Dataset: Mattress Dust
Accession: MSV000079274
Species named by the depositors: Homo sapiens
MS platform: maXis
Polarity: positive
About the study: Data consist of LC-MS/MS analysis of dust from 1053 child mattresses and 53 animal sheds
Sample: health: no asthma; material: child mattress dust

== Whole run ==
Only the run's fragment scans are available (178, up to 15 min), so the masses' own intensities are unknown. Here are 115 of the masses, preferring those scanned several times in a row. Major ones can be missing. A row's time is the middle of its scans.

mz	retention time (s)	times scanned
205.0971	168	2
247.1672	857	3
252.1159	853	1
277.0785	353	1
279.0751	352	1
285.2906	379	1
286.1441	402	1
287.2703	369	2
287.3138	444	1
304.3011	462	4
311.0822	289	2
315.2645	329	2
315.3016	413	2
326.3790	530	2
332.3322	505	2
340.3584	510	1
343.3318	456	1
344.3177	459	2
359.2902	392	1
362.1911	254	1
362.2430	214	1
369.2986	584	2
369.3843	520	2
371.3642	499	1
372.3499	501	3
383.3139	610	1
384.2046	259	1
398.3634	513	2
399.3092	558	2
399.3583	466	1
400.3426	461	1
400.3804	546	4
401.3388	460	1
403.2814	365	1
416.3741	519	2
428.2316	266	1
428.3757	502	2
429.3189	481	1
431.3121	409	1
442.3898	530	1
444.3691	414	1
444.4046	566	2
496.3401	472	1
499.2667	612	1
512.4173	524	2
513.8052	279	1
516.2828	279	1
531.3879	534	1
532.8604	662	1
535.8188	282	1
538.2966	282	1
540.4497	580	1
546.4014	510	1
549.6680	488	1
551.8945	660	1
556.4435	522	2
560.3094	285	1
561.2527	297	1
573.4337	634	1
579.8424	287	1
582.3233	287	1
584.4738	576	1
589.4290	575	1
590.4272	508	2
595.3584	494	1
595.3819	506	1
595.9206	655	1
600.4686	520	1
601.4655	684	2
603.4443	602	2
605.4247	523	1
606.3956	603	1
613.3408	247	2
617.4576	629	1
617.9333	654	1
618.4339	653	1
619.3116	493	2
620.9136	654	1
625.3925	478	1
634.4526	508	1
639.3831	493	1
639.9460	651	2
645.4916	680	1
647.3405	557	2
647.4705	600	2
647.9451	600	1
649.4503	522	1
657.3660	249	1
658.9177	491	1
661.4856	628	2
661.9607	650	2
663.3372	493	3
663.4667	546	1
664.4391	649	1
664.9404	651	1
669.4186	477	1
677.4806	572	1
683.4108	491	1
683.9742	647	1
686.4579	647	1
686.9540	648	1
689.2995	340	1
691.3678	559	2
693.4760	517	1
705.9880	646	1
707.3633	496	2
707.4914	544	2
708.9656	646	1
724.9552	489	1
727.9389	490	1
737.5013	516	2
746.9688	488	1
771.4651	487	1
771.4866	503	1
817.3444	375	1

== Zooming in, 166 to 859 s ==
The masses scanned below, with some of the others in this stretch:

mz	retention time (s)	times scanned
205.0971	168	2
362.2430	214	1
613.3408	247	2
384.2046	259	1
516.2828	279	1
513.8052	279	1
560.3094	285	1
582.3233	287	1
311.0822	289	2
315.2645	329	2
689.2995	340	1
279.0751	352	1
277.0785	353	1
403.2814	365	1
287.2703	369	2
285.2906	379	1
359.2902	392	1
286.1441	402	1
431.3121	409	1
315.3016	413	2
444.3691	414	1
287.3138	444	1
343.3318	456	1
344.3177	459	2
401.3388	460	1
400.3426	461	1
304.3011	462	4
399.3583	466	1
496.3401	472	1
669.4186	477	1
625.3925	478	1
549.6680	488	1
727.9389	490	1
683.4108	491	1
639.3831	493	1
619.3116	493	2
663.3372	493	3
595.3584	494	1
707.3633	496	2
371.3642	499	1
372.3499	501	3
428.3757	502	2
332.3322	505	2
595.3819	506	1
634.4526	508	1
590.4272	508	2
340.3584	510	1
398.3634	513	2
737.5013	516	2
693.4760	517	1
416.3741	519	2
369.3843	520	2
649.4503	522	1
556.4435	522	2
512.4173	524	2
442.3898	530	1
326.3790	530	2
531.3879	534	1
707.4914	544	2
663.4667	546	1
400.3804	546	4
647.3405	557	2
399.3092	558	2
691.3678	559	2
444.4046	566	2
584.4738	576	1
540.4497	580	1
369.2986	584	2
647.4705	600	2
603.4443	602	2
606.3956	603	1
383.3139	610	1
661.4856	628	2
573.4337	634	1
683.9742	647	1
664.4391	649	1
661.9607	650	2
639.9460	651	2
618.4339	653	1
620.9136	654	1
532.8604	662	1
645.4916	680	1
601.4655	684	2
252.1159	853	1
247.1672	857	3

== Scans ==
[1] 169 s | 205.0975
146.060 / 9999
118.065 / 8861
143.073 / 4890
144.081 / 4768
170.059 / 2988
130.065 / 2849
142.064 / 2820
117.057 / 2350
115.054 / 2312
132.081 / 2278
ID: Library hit: Tryptophan; C11H12N2O2; [M+H]+; c1cccc2[nH]cc(CC(N)C(=O)O)c12.
Fragment ions:
- 170.059 C11H8NO+ loss of H2O + NH3
- 146.060 C9H8NO+ loss of C2H5NO
- 144.081 C10H10N+ loss of CH3NO2
- 142.064 C10H8N+ loss of CH5NO2
- 132.081 C9H10N+ (piece *Cc1c[nH]c2ccccc12)
- 130.065 C9H8N+ indolylmethyl (quinolinium)
- 118.065 C8H8N+ (piece *c1c[nH]c2ccccc12)
- 115.054 C9H7+ loss of C2H6N2O2

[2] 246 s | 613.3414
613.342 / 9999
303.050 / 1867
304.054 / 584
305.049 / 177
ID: The ion is C26H54NaO14+. This ion alone may not settle the call.

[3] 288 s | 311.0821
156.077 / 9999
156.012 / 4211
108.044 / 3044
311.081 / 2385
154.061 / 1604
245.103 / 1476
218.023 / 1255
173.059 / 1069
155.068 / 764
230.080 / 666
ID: Likely Sulfadimethoxine, COc1cc(NS(=O)(=O)c2ccc(N)cc2)nc(OC)n1 (C12H14N4O4S, [M+H]+). (p = 0.79).
Fragment ions:
- 311.081 C12H15N4O4S+ precursor
- 245.103 C12H13N4O2+ loss of H2O2S
- 218.023 C6H8N3O4S+ (piece *S(=O)(=O)Nc1cc(OC)nc(OC)n1)
- 156.077 C6H10N3O2+ (piece *Nc1cc(OC)nc(OC)n1)
- 156.012 C6H6NO2S+ (piece *S(=O)(=O)c1ccc(N)cc1)
- 154.061 C6H8N3O2+ (piece *Nc1cc(OC)nc(OC)n1)
- 108.044 C6H6NO+
Ranked candidates for C12H14N4O4S [M+H]+:
- Sulfadimethoxine, COc1cc(NS(=O)(=O)c2ccc(N)cc2)nc(OC)n1 79%
- sulphamoprine, COc1cc(OC)nc(NS(=O)(=O)c2ccc(N)cc2)n1 9%
- Sulfadoxine, COc1ncnc(NS(=O)(=O)c2ccc(N)cc2)c1OC 5%
- not listed 7%

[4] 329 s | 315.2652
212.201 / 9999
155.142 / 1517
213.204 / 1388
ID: [M+H]+ of C17H34N2O3; best candidate, uncertain: 2-[3-(decanoylamino)propyl-dimethylazaniumyl]acetate, CCCCCCCCCC(=O)NCCC[N+](C)(C)CC(=O)[O-]. (p = 0.54).
Fragment ions:
- 212.201 C13H26NO+
- 155.142 C10H19O+
Ranked candidates for C17H34N2O3 [M+H]+:
- 2-[3-(decanoylamino)propyl-dimethylazaniumyl]acetate, CCCCCCCCCC(=O)NCCC[N+](C)(C)CC(=O)[O-] 54%
- not listed 46%

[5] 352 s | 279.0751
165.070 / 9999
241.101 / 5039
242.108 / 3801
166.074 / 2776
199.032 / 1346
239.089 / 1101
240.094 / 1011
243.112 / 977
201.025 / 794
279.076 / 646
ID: Tentative composition C19H14Cl+. What was isolated is the M+2 isotope of that ion. (p = 0.62)

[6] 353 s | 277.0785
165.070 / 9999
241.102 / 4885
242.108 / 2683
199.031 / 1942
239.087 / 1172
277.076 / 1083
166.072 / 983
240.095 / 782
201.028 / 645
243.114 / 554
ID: Likely (2-Chlorophenyl)diphenylmethanol, OC(c1ccccc1)(c1ccccc1)c1ccccc1Cl (C19H15ClO, [M+H-H2O]+). (p = 0.76).
Fragment ions:
- 277.076 C19H14Cl+ precursor
- 241.102 C19H13+ loss of HCl
- 199.031 C13H8Cl+ loss of C6H6
- 165.070 C13H9+
Ranked candidates for C19H15ClO [M+H-H2O]+:
- (2-Chlorophenyl)diphenylmethanol, OC(c1ccccc1)(c1ccccc1)c1ccccc1Cl 76%
- not listed 24%

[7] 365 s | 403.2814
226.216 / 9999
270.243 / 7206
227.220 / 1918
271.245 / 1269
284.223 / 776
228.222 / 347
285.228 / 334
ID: Tentative composition C20H39N2O6+. (p = 0.67).
Fragment ions:
- 284.223 C16H30NO3+
- 270.243 C16H32NO2+
- 226.216 C14H28NO+
Ranked candidates for C20H38N2O6 [M+H]+:
- CCCCCCCCCCCC(=O)N(CCO)CCN(CC(=O)O)CC(=O)O 28%
- CCCCCCCCCCCC(=O)NCCN(CCOCC(=O)O)CC(=O)O 10%
- not listed 62%

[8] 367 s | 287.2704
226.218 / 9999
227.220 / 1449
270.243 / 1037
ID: Likely formula C16H34N2O2 ([M+H]+, ion C16H35N2O2+). (p = 0.99).
Fragment ions:
- 270.243 C16H32NO2+ loss of NH3
- 226.218 C14H28NO+ loss of C2H7NO
Ranked candidates for C16H34N2O2 [M+H]+:
- N-[2-(2-hydroxyethylamino)ethyl]dodecanamide, CCCCCCCCCCCC(=O)NCCNCCO 47%
- N-(2-aminoethyl)-N-(2-hydroxyethyl)dodecanamide, CCCCCCCCCCCC(=O)N(CCN)CCO 5%
- not listed 48%

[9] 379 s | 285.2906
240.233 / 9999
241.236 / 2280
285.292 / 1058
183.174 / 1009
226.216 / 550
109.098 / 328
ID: [M+H]+ of C17H36N2O; probably N-[3-(Dimethylamino)propyl]dodecanamide, CCCCCCCCCCCC(=O)NCCCN(C)C or a near isomer. (p = 0.90).
Fragment ions:
- 285.292 C17H37N2O+ precursor
- 240.233 C15H30NO+ loss of C2H7N
- 226.216 C14H28NO+ loss of C3H9N
- 183.174 C12H23O+

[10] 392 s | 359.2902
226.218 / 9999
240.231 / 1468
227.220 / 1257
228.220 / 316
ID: Likely formula C19H38N2O4 ([M+H]+, ion C19H39N2O4+). (p = 0.73).
Fragment ions:
- 240.231 C15H30NO+
- 226.218 C14H28NO+
Ranked candidates for C19H38N2O4 [M+H]+:
- CCCCCCCCCCCC(=O)NCCN(CCO)C(C)C(=O)O 14%
- CCCCCCCCCCCC(=O)NCCN(CCO)CCC(=O)O 11%
- not listed 75%

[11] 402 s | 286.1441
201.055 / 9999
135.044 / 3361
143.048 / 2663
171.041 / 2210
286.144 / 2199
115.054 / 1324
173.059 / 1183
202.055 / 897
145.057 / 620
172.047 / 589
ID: Putatively Piperine (C17H19NO3, [M+H]+): O=C(C=CC=Cc1ccc2c(c1)OCO2)N1CCCCC1.
Fragment ions:
- 286.144 C17H20NO3+ precursor
- 201.055 C12H9O3+ (piece *C(=O)C=CC=Cc1ccc2c(c1)OCO2)
- 173.059 C11H9O2+ (piece *C=CC=Cc1ccc2c(c1)OCO2)
- 143.048 C10H7O+
- 135.044 C8H7O2+
- 115.054 C9H7+

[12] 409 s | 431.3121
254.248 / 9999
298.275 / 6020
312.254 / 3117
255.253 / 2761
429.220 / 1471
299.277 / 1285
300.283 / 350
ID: Likely formula C22H42N2O6 ([M+H]+, ion C22H43N2O6+). (p = 0.89). Likely class: Carboxylic acids and derivatives. A better scan would help confirm this.
Fragment ions:
- 312.254 C18H34NO3+
- 298.275 C18H36NO2+
- 254.248 C16H32NO+
Ranked candidates for C22H42N2O6 [M+H]+:
- CCCCCCCCCCCCCC(=O)N(CCO)CCN(CC(=O)O)CC(=O)O 37%
- CCCCCCCCCCCCCCN(CCN(CC(=O)O)CC(=O)O)CC(=O)O 7%
- not listed 56%

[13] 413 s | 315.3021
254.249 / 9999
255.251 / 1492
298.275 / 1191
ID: Likely formula C18H38N2O2 ([M+H]+, ion C18H39N2O2+). (p = 0.99).
Fragment ions:
- 298.275 C18H36NO2+ loss of NH3
- 254.249 C16H32NO+ loss of C2H7NO

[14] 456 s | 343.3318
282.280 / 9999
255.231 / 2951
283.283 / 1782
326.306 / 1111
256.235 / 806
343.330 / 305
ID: Likely formula C20H42N2O2 ([M+H]+, ion C20H43N2O2+). (p = 0.99).
Fragment ions:
- 343.330 C20H43N2O2+ precursor
- 326.306 C20H40NO2+ loss of NH3
- 282.280 C18H36NO+ loss of C2H7NO
- 255.231 C16H31O2+ loss of C4H12N2

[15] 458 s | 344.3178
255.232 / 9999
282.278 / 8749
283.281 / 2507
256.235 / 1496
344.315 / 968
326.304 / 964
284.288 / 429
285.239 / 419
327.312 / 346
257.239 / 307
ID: Tentative composition C20H42NO3+. (p = 0.74).
Fragment ions:
- 344.315 C20H42NO3+ precursor
- 326.304 C20H40NO2+ loss of H2O
- 282.278 C18H36NO+ loss of C2H6O2
- 255.232 C16H31O2+ loss of C4H11NO

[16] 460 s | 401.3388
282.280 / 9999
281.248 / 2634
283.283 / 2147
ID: [M+H]+ of C22H44N2O4; a weak lead is CCCCCCCCCCCCCCCC(=O)NCCN(CCO)CC(=O)O or something close to it. (p = 0.62). Likely class: Carboxylic acids and derivatives.
Fragment ions:
- 282.280 C18H36NO+
- 281.248 C18H33O2+

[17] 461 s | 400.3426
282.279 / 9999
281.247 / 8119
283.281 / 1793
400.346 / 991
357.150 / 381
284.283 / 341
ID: The ion is C23H46NO4+. (p = 0.99).
Fragment ions:
- 400.346 C23H46NO4+ precursor
- 282.279 C18H36NO+
- 281.247 C18H33O2+
Ranked candidates for C23H46NO4 [M]+:
- 2-[(3S)-3-acetyloxyhexadecanoyl]oxyethyl-trimethylazanium, CCCCCCCCCCCCCC(CC(=O)OCC[N+](C)(C)C)OC(C)=O 40%
- not listed 60%

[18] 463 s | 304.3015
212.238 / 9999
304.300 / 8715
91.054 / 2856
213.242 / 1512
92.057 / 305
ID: Benzododecinium, CCCCCCCCCCCC[N+](C)(C)Cc1ccccc1 or a close isomer (C21H38N, [M]+). (p = 0.97).
Fragment ions:
- 304.300 C21H38N+ precursor
- 212.238 C14H30N+ loss of C7H8
- 91.054 C7H7+

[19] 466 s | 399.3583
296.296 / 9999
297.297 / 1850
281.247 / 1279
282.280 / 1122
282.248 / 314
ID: [M+H]+ of C23H46N2O3; probably pendecamaine, CCCCCCCCCCCCCCCC(=O)NCCC[N+](C)(C)CC(=O)[O-] or a near isomer. (p = 0.78). Likely class: Carboxylic acids and derivatives.
Fragment ions:
- 296.296 C19H38NO+
- 282.280 C18H36NO+
- 281.247 C18H33O2+

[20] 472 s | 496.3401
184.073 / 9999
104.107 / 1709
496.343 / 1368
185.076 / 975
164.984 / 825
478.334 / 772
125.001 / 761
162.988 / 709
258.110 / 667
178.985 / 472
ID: LPC 16:0, C24H50NO7P, [M+H]+; lysophosphatidylcholine by its class-specific fragments.
Fragment ions:
- 496.343 C24H51NO7P+ precursor
- 478.334 C24H49NO6P+ loss of H2O
- 184.073 C5H15NO4P+
- 125.001 C2H6O4P+
- 104.107 C5H14NO+

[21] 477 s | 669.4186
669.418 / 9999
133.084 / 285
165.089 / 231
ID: [M+Na]+ of C34H62O11; best candidate, uncertain: Oxtoxynol-10, CC(C)(C)CC(C)(C)c1ccc(OCCOCCOCCOCCOCCOCCOCCOCCOCCOCCO)cc1. (p = 0.55). Likely class: Benzene and substituted derivatives. This ion alone may not settle the call.
Fragment ions:
- 669.418 C34H62NaO11+ precursor
- 165.089 C8H14NaO2+
- 133.084 C6H13O3+

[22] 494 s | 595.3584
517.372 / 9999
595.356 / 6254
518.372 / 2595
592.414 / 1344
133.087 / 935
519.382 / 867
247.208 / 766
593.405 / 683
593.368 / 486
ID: Tentative formulas, best first: C29H56O10P+ 0.12.

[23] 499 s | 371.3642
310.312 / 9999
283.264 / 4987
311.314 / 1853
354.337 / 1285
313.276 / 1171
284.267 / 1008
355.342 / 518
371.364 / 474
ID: Likely formula C22H46N2O2 ([M+H]+, ion C22H47N2O2+). (p = 0.98).
Fragment ions:
- 371.364 C22H47N2O2+ precursor
- 354.337 C22H44NO2+ loss of NH3
- 310.312 C20H40NO+ loss of C2H7NO
- 283.264 C18H35O2+ loss of C4H12N2

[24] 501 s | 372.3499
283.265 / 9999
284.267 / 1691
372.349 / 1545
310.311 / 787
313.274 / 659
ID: The ion is C22H46NO3+. (p = 0.98).
Fragment ions:
- 372.349 C22H46NO3+ precursor
- 313.274 C19H37O3+ loss of C3H9N
- 310.311 C20H40NO+ loss of C2H6O2
- 283.265 C18H35O2+ loss of C4H11NO

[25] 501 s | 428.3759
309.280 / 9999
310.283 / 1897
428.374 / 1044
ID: [M]+ of C25H50NO4; a weak lead is CCCCCCCCC=CCCCCCCCC(=O)OCC[N+](C)(CCO)CCO or something close to it. (p = 0.59).
Fragment ions:
- 428.374 C25H50NO4+ precursor
- 309.280 C20H37O2+

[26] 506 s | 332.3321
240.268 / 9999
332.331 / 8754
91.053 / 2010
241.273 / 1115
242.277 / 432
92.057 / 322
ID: Benzyl-dimethyl-tetradecylammonium, CCCCCCCCCCCCCC[N+](C)(C)Cc1ccccc1 or a close isomer (C23H42N, [M]+). (p = 0.97).
Fragment ions:
- 332.331 C23H42N+ precursor
- 240.268 C16H34N+ loss of C7H8
- 91.053 C7H7+

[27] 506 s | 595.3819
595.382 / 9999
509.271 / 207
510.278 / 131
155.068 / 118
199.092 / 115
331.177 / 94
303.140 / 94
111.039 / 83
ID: [M+Na]+ of C31H56O9; a weak lead is CCCCCCCCCc1ccc(OCCOCCOCCOCCOCCOCCOCCOCCO)cc1 or something close to it. This ion alone may not settle the call. (p = 0.52).
Fragment ions:
- 595.382 C31H56NaO9+ precursor
- 509.271 C25H42NaO9+ loss of C6H14
- 331.177 C16H27O7+
- 199.092 C8H16NaO4+
- 155.068 C6H12NaO3+

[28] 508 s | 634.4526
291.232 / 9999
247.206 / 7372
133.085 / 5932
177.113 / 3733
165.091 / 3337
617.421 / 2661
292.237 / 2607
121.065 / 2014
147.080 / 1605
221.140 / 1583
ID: [M+NH4]+ of C33H60O10; best candidate, uncertain: Nonoxynol-9, CCCCCCCCCc1ccc(OCCOCCOCCOCCOCCOCCOCCOCCOCCO)cc1. (p = 0.53).
Fragment ions:
- 617.421 C33H61O10+ loss of NH3
- 291.232 C19H31O2+
- 247.206 C17H27O+
- 221.140 C10H21O5+
- 177.113 C8H17O4+
- 165.091 C10H13O2+
- 147.080 C10H11O+
- 133.085 C6H13O3+
- 121.065 C8H9O+
Ranked candidates for C33H60O10 [M+NH4]+:
- Nonoxynol-9, CCCCCCCCCc1ccc(OCCOCCOCCOCCOCCOCCOCCOCCOCCO)cc1 53%
- CCC(C)CCC(CC)c1ccc(OCCOCCOCCOCCOCCOCCOCCOCCOCCO)cc1 7%
- CCC(C)CC(C)(CC)c1ccc(OCCOCCOCCOCCOCCOCCOCCOCCOCCO)cc1 6%
- CCCCCCC(C)(C)c1ccc(OCCOCCOCCOCCOCCOCCOCCOCCOCCO)cc1 5%
- not listed 29%

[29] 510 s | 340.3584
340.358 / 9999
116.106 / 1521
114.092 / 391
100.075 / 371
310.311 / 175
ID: The ion is C22H46NO+. (p = 1.00).
Fragment ions:
- 340.358 C22H46NO+ precursor
- 310.311 C20H40NO+ loss of C2H6
- 116.106 C6H14NO+
- 114.092 C6H12NO+
- 100.075 C5H10NO+

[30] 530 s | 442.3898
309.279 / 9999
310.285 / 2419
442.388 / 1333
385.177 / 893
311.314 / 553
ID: Tentative composition C26H52NO4+. (p = 0.86).
Fragment ions:
- 442.388 C26H52NO4+ precursor
- 309.279 C20H37O2+

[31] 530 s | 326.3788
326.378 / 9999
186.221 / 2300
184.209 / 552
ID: [M]+ of C22H48N; a weak lead is Didecyl-dimethylammonium, CCCCCCCCCC[N+](C)(C)CCCCCCCCCC or something close to it. A better scan would help confirm this. (p = 0.59).
Fragment ions:
- 326.378 C22H48N+ precursor
- 186.221 C12H28N+

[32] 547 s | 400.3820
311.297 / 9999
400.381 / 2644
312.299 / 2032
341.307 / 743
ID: [M]+ of C24H50NO3; a weak lead is 2-hydroxyethyl-dimethyl-(2-octadecanoyloxyethyl)azanium, CCCCCCCCCCCCCCCCCC(=O)OCC[N+](C)(C)CCO or something close to it. (p = 0.59).
Fragment ions:
- 400.381 C24H50NO3+ precursor
- 341.307 C21H41O3+ loss of C3H9N
- 311.297 C20H39O2+ loss of C4H11NO

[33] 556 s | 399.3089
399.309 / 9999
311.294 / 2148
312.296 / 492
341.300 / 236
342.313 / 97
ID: [M+Na]+ of C21H44O5; a weak lead is 2-[2-[2-(2-tridecan-7-yloxyethoxy)ethoxy]ethoxy]ethanol, CCCCCCC(CCCCCC)OCCOCCOCCOCCO or something close to it. This ion alone may not settle the call. (p = 0.52).
Fragment ions:
- 399.309 C21H44NaO5+ precursor
- 311.294 C20H39O2+

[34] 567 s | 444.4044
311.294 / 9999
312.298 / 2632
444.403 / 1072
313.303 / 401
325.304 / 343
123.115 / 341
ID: Tentative composition C26H54NO4+. (p = 0.68).
Fragment ions:
- 444.403 C26H54NO4+ precursor
- 311.294 C20H39O2+
Ranked candidates for C26H54NO4 [M]+:
- CCCCCCCCCCCCCCCCCC(=O)OCC[N+](C)(C)CCOCCO (in silico) 11%
- not listed 89%

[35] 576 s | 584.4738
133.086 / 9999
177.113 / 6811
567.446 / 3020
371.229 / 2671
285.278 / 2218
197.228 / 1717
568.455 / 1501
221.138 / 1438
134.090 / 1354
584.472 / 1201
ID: [M+NH4]+ of C30H62O9; a weak lead is CCCCCCCCCCCCCCOCCOCCOCCOCCOCCOCCOCCOCCO or something close to it. (p = 0.51).
Fragment ions:
- 584.472 C30H66NO9+ precursor
- 567.446 C30H63O9+ loss of NH3
- 371.229 C16H35O9+
- 285.278 C18H37O2+
- 221.138 C10H21O5+
- 197.228 C14H29+
- 177.113 C8H17O4+
- 133.086 C6H13O3+

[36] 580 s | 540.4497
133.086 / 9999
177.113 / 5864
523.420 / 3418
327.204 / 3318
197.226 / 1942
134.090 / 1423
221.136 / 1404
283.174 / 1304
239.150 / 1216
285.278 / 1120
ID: Likely formula C28H58O8 ([M+NH4]+, ion C28H62NO8+). A better scan would help confirm this. (p = 0.80).
Fragment ions:
- 523.420 C28H59O8+ loss of NH3
- 327.204 C14H31O8+
- 285.278 C18H37O2+
- 283.174 C12H27O7+
- 239.150 C10H23O6+
- 197.226 C14H29+
Ranked candidates for C28H58O8 [M+NH4]+:
- CCCCCCCCCCCCCCOCCOCCOCCOCCOCCOCCOCCO 36%
- not listed 64%

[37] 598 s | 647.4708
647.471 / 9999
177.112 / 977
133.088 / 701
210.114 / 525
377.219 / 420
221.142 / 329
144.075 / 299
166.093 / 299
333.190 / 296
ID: Tentative composition C33H68NaO10+. A better scan would help confirm this.

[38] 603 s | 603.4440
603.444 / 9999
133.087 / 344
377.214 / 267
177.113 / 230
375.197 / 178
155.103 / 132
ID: Tentative composition C31H64NaO9+. A better scan would help confirm this. (p = 0.73).
Fragment ions:
- 603.444 C31H64NaO9+ precursor
- 377.214 C16H34NaO8+
- 375.197 C16H32NaO8+
- 155.103 C7H16NaO2+
Ranked candidates for C31H64O9 [M+Na]+:
- CCCCCCCCCCCCCCCOCCOCCOCCOCCOCCOCCOCCOCCO 23%
- CCCCCCCCCCCCCOCCOCCOCCOCCOCCOCCOCCOCCOCC 11%
- CCCCCCCCCCCCOCC(C)OCC(C)OCC(C)OCCOCCOCCOCCOCCO 4%
- CCCCCCCCCCCCCOCC(C)OCC(C)OCCOCCOCCOCCOCCOCCO 4%
- not listed 58%

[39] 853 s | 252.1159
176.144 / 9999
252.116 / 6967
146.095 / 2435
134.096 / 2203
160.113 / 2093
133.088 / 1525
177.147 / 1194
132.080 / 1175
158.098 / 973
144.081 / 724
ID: Tentative formulas, best first: C12H18N3OS+ 0.32.

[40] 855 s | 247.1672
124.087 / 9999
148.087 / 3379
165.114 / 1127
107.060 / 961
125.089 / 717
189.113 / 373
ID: Tentative composition C12H19N6+. (p = 0.74).
Fragment ions:
- 165.114 C8H13N4+ loss of C4H6N2
- 148.087 C8H10N3+ loss of C4H9N3
- 124.087 C6H10N3+
- 107.060 C6H7N2+

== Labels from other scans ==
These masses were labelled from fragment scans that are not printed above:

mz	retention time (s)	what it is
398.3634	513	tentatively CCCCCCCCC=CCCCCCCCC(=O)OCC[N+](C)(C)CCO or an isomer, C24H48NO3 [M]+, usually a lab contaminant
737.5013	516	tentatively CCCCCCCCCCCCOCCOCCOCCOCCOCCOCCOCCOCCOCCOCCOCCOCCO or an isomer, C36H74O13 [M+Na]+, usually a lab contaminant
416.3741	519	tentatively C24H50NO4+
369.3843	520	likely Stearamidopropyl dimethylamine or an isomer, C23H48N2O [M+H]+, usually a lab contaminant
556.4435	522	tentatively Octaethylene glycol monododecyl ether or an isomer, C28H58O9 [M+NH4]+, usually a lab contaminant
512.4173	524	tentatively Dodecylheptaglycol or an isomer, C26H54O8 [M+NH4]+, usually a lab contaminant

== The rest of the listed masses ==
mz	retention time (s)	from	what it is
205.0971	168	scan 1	putatively Tryptophan, C11H12N2O2 [M+H]+
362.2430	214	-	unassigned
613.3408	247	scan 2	probably C26H54NaO14+
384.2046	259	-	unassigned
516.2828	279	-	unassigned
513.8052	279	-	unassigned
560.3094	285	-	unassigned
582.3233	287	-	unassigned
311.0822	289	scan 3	likely Sulfadimethoxine, C12H14N4O4S [M+H]+, often an added standard
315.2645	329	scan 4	tentatively 2-[3-(decanoylamino)propyl-dimethylazaniumyl]acetate, C17H34N2O3 [M+H]+, usually a lab contaminant
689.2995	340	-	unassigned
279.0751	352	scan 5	perhaps an isotope peak of C19H14Cl+
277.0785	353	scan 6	likely (2-Chlorophenyl)diphenylmethanol, C19H15ClO [M+H-H2O]+
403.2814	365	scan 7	tentatively C20H39N2O6+
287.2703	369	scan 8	probably C16H34N2O2 [M+H]+
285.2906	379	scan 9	likely N-[3-(Dimethylamino)propyl]dodecanamide or an isomer, C17H36N2O [M+H]+, usually a lab contaminant
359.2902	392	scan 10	probably C19H38N2O4 [M+H]+
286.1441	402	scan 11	putatively Piperine, C17H19NO3 [M+H]+
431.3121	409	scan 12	probably C22H42N2O6 [M+H]+
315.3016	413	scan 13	probably C18H38N2O2 [M+H]+
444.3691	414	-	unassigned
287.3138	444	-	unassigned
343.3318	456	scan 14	probably C20H42N2O2 [M+H]+
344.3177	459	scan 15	tentatively C20H42NO3+
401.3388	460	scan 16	tentatively CCCCCCCCCCCCCCCC(=O)NCCN(CCO)CC(=O)O or an isomer, C22H44N2O4 [M+H]+, usually a lab contaminant
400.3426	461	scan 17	C23H46NO4+
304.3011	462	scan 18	Benzododecinium or an isomer, C21H38N [M]+, usually a lab contaminant
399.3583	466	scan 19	likely pendecamaine or an isomer, C23H46N2O3 [M+H]+, usually a lab contaminant
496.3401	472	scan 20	LPC 16:0, C24H50NO7P [M+H]+
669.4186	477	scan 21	tentatively Oxtoxynol-10, C34H62O11 [M+Na]+, usually a lab contaminant
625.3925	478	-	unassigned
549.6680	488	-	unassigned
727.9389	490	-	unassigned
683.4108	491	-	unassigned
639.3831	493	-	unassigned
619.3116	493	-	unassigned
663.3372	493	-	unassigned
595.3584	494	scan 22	unassigned
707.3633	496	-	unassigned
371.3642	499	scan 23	probably C22H46N2O2 [M+H]+
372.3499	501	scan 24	C22H46NO3+
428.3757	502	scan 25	tentatively CCCCCCCCC=CCCCCCCCC(=O)OCC[N+](C)(CCO)CCO or an isomer, C25H50NO4 [M]+, usually a lab contaminant
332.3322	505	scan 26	Benzyl-dimethyl-tetradecylammonium or an isomer, C23H42N [M]+, usually a lab contaminant
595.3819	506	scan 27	tentatively CCCCCCCCCc1ccc(OCCOCCOCCOCCOCCOCCOCCOCCO)cc1 or an isomer, C31H56O9 [M+Na]+, usually a lab contaminant
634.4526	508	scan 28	tentatively Nonoxynol-9, C33H60O10 [M+NH4]+, usually a lab contaminant
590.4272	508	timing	probably [M+NH4]+ of the molecule that gives 595.3819 (tentatively CCCCCCCCCc1ccc(OCCOCCOCCOCCOCCOCCOCCOCCO)cc1 or an isomer), usually a lab contaminant
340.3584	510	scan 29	C22H46NO+
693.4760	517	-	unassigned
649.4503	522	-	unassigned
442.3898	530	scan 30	tentatively C26H52NO4+
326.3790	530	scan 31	tentatively Didecyl-dimethylammonium or an isomer, C22H48N [M]+, usually a lab contaminant
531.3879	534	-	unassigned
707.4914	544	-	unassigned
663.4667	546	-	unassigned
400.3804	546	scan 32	tentatively 2-hydroxyethyl-dimethyl-(2-octadecanoyloxyethyl)azanium or an isomer, C24H50NO3 [M]+, usually a lab contaminant
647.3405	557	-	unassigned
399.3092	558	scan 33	tentatively 2-[2-[2-(2-tridecan-7-yloxyethoxy)ethoxy]ethoxy]ethanol or an isomer, C21H44O5 [M+Na]+, usually a lab contaminant
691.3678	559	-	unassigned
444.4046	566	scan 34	tentatively C26H54NO4+
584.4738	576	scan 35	tentatively CCCCCCCCCCCCCCOCCOCCOCCOCCOCCOCCOCCOCCO or an isomer, C30H62O9 [M+NH4]+, usually a lab contaminant
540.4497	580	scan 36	probably C28H58O8 [M+NH4]+
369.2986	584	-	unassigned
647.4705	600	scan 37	tentatively C33H68NaO10+
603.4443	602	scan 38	tentatively C31H64NaO9+
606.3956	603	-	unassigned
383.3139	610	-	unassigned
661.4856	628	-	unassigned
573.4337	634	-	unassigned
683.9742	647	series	probably an ethoxylated polymer, in a series 44.026 Da apart in neutral mass
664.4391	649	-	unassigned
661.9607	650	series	probably an ethoxylated polymer, in a series 44.026 Da apart in neutral mass
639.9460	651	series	probably an ethoxylated polymer, in a series 44.026 Da apart in neutral mass
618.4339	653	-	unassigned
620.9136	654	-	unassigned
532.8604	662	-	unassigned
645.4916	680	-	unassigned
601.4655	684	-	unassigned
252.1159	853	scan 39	unassigned
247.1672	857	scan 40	tentatively C12H19N6+

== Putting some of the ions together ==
- At 506 s, 2 masses probably come from one molecule, tentatively CCCCCCCCCc1ccc(OCCOCCOCCOCCOCCOCCOCCOCCO)cc1 or an isomer (C31H56O9), usually a lab contaminant: 595.3819 [M+Na]+ and 590.4272 [M+NH4]+.